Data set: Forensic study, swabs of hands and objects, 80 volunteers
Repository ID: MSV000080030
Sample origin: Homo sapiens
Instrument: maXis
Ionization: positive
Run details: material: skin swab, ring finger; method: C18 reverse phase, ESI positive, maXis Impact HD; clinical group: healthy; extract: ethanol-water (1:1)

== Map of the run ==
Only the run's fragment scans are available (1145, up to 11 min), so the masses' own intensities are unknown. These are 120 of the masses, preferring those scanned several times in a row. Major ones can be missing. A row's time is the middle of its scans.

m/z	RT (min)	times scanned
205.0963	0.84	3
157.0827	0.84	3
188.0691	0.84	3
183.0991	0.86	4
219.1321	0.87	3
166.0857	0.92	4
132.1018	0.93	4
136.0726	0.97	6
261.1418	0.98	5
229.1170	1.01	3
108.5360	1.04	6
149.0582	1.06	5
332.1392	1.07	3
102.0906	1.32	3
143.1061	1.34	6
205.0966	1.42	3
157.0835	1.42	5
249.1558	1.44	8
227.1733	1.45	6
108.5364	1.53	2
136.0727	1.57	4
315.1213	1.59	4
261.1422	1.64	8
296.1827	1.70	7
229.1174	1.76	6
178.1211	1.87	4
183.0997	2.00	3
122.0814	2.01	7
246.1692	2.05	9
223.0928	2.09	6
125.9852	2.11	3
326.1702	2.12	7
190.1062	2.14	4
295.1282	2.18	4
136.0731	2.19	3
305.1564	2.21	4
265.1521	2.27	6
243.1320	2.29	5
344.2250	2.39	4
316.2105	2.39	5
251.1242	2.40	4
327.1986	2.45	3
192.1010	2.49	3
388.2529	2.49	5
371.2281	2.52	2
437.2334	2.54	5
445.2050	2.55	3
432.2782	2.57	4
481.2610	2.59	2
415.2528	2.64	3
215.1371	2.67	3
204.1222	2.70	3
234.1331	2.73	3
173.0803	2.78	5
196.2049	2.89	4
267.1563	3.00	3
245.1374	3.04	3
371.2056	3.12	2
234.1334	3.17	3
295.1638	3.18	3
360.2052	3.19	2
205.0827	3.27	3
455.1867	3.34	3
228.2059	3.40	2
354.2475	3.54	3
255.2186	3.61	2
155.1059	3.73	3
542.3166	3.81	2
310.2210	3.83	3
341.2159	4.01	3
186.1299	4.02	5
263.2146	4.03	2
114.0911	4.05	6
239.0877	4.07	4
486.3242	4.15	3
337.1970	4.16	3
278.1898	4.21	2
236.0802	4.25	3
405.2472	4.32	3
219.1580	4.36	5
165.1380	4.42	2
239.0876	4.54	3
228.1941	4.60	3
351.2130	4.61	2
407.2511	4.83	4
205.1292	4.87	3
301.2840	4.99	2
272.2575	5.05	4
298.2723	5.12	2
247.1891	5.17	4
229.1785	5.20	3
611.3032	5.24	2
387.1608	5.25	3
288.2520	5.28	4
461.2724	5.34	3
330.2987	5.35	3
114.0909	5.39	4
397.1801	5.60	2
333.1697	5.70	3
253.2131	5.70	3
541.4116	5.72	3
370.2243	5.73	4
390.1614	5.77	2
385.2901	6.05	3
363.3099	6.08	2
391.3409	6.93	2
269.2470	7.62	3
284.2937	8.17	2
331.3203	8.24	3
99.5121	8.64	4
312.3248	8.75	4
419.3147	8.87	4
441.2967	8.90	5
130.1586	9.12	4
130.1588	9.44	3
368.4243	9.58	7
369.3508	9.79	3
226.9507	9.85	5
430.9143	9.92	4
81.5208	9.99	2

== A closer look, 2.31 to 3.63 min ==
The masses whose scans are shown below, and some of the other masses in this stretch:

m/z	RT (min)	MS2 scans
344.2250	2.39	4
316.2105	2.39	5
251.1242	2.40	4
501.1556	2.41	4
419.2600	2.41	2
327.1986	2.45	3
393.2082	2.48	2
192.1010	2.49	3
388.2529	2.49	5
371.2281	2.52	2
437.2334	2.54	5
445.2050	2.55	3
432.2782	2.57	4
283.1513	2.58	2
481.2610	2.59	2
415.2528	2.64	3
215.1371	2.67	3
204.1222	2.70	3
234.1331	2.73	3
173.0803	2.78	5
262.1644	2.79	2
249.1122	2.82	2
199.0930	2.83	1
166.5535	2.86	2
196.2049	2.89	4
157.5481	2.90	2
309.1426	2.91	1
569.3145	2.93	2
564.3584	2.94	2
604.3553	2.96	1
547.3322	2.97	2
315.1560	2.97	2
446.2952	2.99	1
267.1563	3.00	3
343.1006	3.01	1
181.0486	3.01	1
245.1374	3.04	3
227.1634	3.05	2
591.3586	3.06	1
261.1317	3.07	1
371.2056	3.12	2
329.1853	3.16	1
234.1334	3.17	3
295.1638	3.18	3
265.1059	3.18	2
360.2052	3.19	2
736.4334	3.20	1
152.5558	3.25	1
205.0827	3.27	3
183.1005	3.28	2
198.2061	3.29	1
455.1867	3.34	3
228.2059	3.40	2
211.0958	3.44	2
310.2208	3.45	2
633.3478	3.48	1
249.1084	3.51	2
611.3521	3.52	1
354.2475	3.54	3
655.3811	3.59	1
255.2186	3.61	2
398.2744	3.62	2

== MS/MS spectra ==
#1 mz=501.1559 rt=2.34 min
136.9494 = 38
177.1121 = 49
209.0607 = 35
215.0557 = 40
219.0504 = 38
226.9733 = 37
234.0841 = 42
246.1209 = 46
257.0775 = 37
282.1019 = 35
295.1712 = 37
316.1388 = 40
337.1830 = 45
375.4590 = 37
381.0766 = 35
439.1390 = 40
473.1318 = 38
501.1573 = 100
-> Ion formula probably C20H30NaO13+. Another ion of the same compound would help confirm this.

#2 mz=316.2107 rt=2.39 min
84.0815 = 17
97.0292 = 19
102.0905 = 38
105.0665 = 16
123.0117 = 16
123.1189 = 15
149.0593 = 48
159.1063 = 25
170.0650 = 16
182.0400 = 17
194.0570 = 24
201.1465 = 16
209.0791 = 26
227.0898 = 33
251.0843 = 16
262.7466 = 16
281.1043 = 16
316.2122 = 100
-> Ion formula probably C16H30NO5+. Some main peaks are unassigned, so the spectrum may be mixed.

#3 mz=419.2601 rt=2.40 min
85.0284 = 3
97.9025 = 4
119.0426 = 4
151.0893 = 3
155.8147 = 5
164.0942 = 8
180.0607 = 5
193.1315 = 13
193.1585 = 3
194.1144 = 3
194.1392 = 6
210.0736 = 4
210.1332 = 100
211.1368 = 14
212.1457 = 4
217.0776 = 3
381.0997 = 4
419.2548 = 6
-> The ion at 210.1332 would be the monomer if this is a proton-bound dimer. No confident formula. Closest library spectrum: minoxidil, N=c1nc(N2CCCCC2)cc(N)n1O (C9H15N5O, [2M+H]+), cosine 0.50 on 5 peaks; too weak to name it.

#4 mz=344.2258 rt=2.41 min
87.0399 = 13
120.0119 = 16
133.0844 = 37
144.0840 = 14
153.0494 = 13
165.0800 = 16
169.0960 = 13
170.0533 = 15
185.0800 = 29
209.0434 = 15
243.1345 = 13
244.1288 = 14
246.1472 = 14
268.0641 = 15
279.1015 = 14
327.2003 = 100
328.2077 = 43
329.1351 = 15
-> Ion formula probably C14H34NO8+. This scan alone may not settle the call. Some main peaks are unassigned, so the spectrum may be mixed.

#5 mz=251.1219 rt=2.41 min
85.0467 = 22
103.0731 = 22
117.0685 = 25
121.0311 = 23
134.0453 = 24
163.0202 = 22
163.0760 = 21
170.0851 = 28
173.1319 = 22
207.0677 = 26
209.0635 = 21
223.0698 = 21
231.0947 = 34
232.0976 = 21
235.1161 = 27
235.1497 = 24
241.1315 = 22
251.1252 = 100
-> Low-mass fragments fit 173.1319 C13H17+. No confident formula. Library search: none.

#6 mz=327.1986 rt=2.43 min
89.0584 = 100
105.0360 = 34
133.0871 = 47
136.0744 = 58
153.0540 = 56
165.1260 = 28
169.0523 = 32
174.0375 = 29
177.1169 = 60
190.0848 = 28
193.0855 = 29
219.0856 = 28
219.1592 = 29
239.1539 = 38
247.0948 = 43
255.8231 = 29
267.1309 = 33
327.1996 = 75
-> Ion formula probably C14H31O8+. This scan alone may not settle the call. Some main peaks are unassigned, so the spectrum may be mixed.

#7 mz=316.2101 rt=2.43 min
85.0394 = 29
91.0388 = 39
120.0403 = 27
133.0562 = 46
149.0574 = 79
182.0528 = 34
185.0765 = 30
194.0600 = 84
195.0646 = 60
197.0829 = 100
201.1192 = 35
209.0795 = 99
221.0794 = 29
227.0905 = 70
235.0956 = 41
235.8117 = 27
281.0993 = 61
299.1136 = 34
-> Low-mass fragments fit 91.0388 C3H7O3+, 85.0394 C3H5N2O+. No confident formula. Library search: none.

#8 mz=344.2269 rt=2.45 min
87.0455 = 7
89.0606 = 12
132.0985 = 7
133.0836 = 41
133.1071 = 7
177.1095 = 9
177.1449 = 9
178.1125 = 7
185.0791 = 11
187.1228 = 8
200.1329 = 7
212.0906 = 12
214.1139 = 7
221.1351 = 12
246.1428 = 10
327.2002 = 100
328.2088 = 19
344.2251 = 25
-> [M+NH4]+ of C14H30O8, probably heptaethylene glycol, OCCOCCOCCOCCOCCOCCOCCO. Class: Organooxygen compounds. This scan alone may not settle the call.
Ranked candidates for C14H30O8 [M+NH4]+:
  heptaethylene glycol, OCCOCCOCCOCCOCCOCCOCCO: 90%
  none of these: 10%
Peaks:
  344.2251 = C14H34NO8+ precursor
  327.2002 = C14H31O8+ (loss of NH3)
  185.0791 = C9H13O4+
  89.0606 = C4H9O2+ (*CCOCCO)

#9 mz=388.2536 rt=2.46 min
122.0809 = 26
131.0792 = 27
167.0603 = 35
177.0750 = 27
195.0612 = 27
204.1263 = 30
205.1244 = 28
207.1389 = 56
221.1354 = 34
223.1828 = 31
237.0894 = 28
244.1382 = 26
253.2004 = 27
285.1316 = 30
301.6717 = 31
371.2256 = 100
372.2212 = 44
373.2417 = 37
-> Ion formula C16H38NO9+; adduct and structure open. This scan alone may not settle the call. Some main peaks are unassigned, so the spectrum may be mixed.

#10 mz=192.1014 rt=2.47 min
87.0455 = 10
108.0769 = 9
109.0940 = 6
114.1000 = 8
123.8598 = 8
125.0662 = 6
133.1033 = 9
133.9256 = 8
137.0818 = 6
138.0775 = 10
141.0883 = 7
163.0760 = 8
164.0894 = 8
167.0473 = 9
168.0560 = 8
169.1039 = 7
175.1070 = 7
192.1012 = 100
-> Ion formula probably C11H14NO2+.

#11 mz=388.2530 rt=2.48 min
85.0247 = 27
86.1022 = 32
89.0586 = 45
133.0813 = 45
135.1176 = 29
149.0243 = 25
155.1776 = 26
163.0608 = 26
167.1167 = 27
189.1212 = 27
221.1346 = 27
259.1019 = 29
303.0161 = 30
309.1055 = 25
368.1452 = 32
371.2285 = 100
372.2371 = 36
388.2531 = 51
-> Ion formula C16H38NO9+; adduct and structure open. This scan alone may not settle the call. Some main peaks are unassigned, so the spectrum may be mixed.

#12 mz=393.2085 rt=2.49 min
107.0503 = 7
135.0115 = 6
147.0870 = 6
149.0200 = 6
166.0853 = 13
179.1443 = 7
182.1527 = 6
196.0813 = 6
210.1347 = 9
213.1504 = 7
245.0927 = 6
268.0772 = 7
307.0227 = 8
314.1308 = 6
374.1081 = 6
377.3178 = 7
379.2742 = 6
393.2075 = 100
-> Ion formula probably C16H34NaO9+. Another ion of the same compound would help confirm this.

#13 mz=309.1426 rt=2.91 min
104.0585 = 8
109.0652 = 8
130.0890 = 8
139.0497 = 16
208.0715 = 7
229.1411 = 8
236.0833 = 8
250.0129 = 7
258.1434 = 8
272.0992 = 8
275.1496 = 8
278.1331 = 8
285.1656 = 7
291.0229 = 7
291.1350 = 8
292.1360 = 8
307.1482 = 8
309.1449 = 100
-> Ion formula probably C15H21N2O5+. The call may need more than this one scan.

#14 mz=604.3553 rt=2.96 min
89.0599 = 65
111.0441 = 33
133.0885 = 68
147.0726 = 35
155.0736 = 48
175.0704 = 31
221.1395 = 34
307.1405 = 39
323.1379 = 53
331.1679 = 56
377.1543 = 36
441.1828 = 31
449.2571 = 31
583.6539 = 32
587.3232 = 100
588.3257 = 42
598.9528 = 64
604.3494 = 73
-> Low-mass fragments fit 89.0599 C4H9O2+. Often a marker: 89.0599 (polyethylene glycol unit); isomers are possible. No confident formula. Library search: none.

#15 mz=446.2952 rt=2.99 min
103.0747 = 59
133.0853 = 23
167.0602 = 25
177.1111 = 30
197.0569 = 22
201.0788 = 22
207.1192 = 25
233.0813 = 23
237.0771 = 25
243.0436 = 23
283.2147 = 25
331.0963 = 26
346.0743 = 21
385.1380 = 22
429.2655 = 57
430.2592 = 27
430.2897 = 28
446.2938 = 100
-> Ion formula probably C19H44NO10+.

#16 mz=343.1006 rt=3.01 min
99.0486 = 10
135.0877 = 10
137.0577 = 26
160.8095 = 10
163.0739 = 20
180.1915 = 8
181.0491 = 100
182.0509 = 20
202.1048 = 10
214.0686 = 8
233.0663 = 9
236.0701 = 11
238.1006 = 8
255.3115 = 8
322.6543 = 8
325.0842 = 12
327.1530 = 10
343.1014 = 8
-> Ion formula probably C15H19O9+.
Peaks:
  343.1014 = C15H19O9+ precursor
  233.0663 = C9H13O7+ (loss of C6H6O2)
  181.0491 = C9H9O4+ (loss of C6H10O5)
  163.0739 = C10H11O2+ (loss of C5H8O7)

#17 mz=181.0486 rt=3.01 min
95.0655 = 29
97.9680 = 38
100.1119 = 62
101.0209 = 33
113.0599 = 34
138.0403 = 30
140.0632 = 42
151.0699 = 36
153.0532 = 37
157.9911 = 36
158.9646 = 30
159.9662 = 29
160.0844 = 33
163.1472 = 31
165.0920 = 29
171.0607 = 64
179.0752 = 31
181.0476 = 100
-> Ion formula probably C9H9O4+. Some main peaks are unassigned, so the spectrum may be mixed.

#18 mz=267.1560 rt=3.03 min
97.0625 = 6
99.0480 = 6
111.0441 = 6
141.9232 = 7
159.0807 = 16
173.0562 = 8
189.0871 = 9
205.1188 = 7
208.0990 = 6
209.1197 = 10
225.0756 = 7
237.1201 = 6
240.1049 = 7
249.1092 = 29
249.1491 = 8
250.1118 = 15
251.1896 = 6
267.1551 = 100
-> Ion formula probably C13H24NaO4+. Another ion of the same compound would help confirm this.

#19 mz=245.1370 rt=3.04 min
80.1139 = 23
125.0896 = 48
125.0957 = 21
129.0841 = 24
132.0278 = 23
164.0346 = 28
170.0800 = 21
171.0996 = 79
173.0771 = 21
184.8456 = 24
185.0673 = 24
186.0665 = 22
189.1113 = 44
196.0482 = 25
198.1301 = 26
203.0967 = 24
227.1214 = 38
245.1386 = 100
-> Ion formula probably C12H21O5+. Some main peaks are unassigned, so the spectrum may be mixed.

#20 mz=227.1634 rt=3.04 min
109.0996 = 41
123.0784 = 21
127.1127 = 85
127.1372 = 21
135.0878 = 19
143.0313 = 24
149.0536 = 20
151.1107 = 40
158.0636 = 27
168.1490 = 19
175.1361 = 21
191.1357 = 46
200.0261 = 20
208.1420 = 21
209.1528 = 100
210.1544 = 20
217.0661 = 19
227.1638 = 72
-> Ion formula C13H23O3+; adduct and structure open. This scan alone may not settle the call. Some main peaks are unassigned, so the spectrum may be mixed.

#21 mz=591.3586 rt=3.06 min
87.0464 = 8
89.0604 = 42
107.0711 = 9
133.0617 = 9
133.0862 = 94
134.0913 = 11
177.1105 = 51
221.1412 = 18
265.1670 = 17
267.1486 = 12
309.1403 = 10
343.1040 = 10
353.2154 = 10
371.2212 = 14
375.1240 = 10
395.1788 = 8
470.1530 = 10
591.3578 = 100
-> [M+H]+ of C26H54O14, probably HO-PEG13-OH, OCCOCCOCCOCCOCCOCCOCCOCCOCCOCCOCCOCCOCCO. Class: Organooxygen compounds.
Ranked candidates for C26H54O14 [M+H]+:
  HO-PEG13-OH, OCCOCCOCCOCCOCCOCCOCCOCCOCCOCCOCCOCCOCCO: 85%
  none of these: 15%
Peaks:
  591.3578 = C26H55O14+ precursor
  353.2154 = C16H33O8+ (*CCOCCOCCOCCOCCOCCOCCOCCO)
  177.1105 = C8H17O4+ (*CCOCCOCCOCCO)
  133.0862 = C6H13O3+ (*CCOCCOCCO)
  107.0711 = C4H11O3+ (*OCCOCCO)
  89.0604 = C4H9O2+ (*CCOCCO)

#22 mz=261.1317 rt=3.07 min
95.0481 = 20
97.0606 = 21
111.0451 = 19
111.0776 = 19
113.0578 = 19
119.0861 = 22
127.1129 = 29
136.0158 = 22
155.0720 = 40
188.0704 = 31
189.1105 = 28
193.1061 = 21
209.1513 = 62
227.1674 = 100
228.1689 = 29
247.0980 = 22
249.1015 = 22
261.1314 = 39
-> Low-mass fragments fit 119.0861 C9H11+. No confident formula. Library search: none.

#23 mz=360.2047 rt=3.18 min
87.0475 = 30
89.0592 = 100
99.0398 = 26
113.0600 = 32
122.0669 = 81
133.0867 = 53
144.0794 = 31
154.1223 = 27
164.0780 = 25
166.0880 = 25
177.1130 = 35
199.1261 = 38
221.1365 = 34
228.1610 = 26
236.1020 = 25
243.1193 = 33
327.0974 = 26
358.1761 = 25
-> Neutral losses: C5H8O4 to 228.1610. Low-mass fragments fit 113.0600 C6H9O2+, 89.0592 C4H9O2+. Often a marker: 89.0592 (polyethylene glycol unit); isomers are possible. No confident formula. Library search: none.

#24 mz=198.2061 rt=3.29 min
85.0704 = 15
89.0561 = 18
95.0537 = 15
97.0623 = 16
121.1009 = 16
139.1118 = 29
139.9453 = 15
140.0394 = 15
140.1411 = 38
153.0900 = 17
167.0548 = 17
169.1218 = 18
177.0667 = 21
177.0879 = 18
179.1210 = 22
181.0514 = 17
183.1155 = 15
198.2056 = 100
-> No confident formula. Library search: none.

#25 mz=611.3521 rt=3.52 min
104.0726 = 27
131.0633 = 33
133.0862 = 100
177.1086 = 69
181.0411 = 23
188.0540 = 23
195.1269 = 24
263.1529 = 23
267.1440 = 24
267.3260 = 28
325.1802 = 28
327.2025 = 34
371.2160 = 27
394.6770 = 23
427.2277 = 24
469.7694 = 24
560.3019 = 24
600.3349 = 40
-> Low-mass fragments fit 133.0862 C6H13O3+. Often a marker: 133.0862 (polyethylene glycol unit); isomers are possible. No confident formula. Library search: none.

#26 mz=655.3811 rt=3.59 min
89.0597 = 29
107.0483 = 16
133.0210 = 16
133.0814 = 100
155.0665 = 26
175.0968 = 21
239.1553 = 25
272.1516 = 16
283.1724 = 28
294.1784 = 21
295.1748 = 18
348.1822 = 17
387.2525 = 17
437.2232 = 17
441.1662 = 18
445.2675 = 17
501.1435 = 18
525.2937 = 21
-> Low-mass fragments fit 89.0597 C4H9O2+. Often a marker: 89.0597 (polyethylene glycol unit); isomers are possible. No confident formula. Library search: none.

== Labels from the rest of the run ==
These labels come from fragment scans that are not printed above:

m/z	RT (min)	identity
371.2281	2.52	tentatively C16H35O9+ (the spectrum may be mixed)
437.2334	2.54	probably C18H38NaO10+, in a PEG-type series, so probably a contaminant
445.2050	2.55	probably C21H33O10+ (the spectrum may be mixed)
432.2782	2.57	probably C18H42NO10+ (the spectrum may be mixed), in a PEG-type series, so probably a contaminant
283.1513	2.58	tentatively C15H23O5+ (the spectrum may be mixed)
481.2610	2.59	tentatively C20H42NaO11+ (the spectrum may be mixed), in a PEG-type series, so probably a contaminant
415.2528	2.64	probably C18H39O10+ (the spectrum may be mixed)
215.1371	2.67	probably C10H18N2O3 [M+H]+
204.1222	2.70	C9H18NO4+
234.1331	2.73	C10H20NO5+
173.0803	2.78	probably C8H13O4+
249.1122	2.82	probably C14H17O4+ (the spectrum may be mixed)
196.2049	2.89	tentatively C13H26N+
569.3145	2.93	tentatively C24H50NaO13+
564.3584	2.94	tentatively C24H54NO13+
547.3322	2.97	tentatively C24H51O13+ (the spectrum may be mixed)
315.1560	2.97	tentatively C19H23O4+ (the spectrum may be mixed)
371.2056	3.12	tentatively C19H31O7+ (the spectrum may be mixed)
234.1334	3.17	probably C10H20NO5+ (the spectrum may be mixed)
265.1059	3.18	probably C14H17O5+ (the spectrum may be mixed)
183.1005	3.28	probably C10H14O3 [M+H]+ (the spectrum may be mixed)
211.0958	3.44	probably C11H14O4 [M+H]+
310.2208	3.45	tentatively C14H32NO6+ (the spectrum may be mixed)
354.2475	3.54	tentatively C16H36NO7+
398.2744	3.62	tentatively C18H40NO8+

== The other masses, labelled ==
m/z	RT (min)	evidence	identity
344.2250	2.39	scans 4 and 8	likely heptaethylene glycol, C14H30O8 [M+NH4]+, usually a lab contaminant
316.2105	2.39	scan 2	tentatively C16H30NO5+ (the spectrum may be mixed)
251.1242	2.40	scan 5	unknown
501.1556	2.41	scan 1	tentatively C20H30NaO13+
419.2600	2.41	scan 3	unknown
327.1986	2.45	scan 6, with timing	probably [M+H]+ of the molecule that gives 344.2250 (likely heptaethylene glycol), usually a lab contaminant
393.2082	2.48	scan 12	tentatively C16H34NaO9+, in a PEG-type series, so probably a contaminant
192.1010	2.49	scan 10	tentatively C11H14NO2+
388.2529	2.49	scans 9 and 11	probably C16H38NO9+ (the spectrum may be mixed), in a PEG-type series, so probably a contaminant
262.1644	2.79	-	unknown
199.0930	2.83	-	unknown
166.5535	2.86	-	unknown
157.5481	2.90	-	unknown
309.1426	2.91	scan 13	tentatively C15H21N2O5+
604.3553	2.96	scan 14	unknown
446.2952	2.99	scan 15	tentatively C19H44NO10+
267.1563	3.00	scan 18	tentatively C13H24NaO4+
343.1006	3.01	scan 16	tentatively C15H19O9+
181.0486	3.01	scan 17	tentatively C9H9O4+ (the spectrum may be mixed)
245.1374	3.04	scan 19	tentatively C12H21O5+ (the spectrum may be mixed)
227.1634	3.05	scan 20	probably C13H23O3+ (the spectrum may be mixed)
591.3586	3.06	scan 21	likely HO-PEG13-OH, C26H54O14 [M+H]+, usually a lab contaminant
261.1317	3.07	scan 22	unknown
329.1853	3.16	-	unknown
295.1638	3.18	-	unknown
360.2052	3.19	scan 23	unknown
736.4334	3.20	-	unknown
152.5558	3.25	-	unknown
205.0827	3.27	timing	probably [M+Na]+ of the molecule that gives 183.1005 (C10H14O3)
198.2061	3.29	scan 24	unknown
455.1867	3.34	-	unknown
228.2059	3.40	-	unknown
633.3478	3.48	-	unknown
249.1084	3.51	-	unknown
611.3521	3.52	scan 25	unknown
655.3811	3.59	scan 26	unknown
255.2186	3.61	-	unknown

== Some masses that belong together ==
- At 2.39 min, 2 masses probably come from one molecule, likely heptaethylene glycol (C14H30O8), usually a lab contaminant: 344.2250 [M+NH4]+ and 327.1986 [M+H]+.
- At 3.28 min, 2 masses probably come from one molecule, C10H14O3: 183.1005 [M+H]+ and 205.0827 [M+Na]+.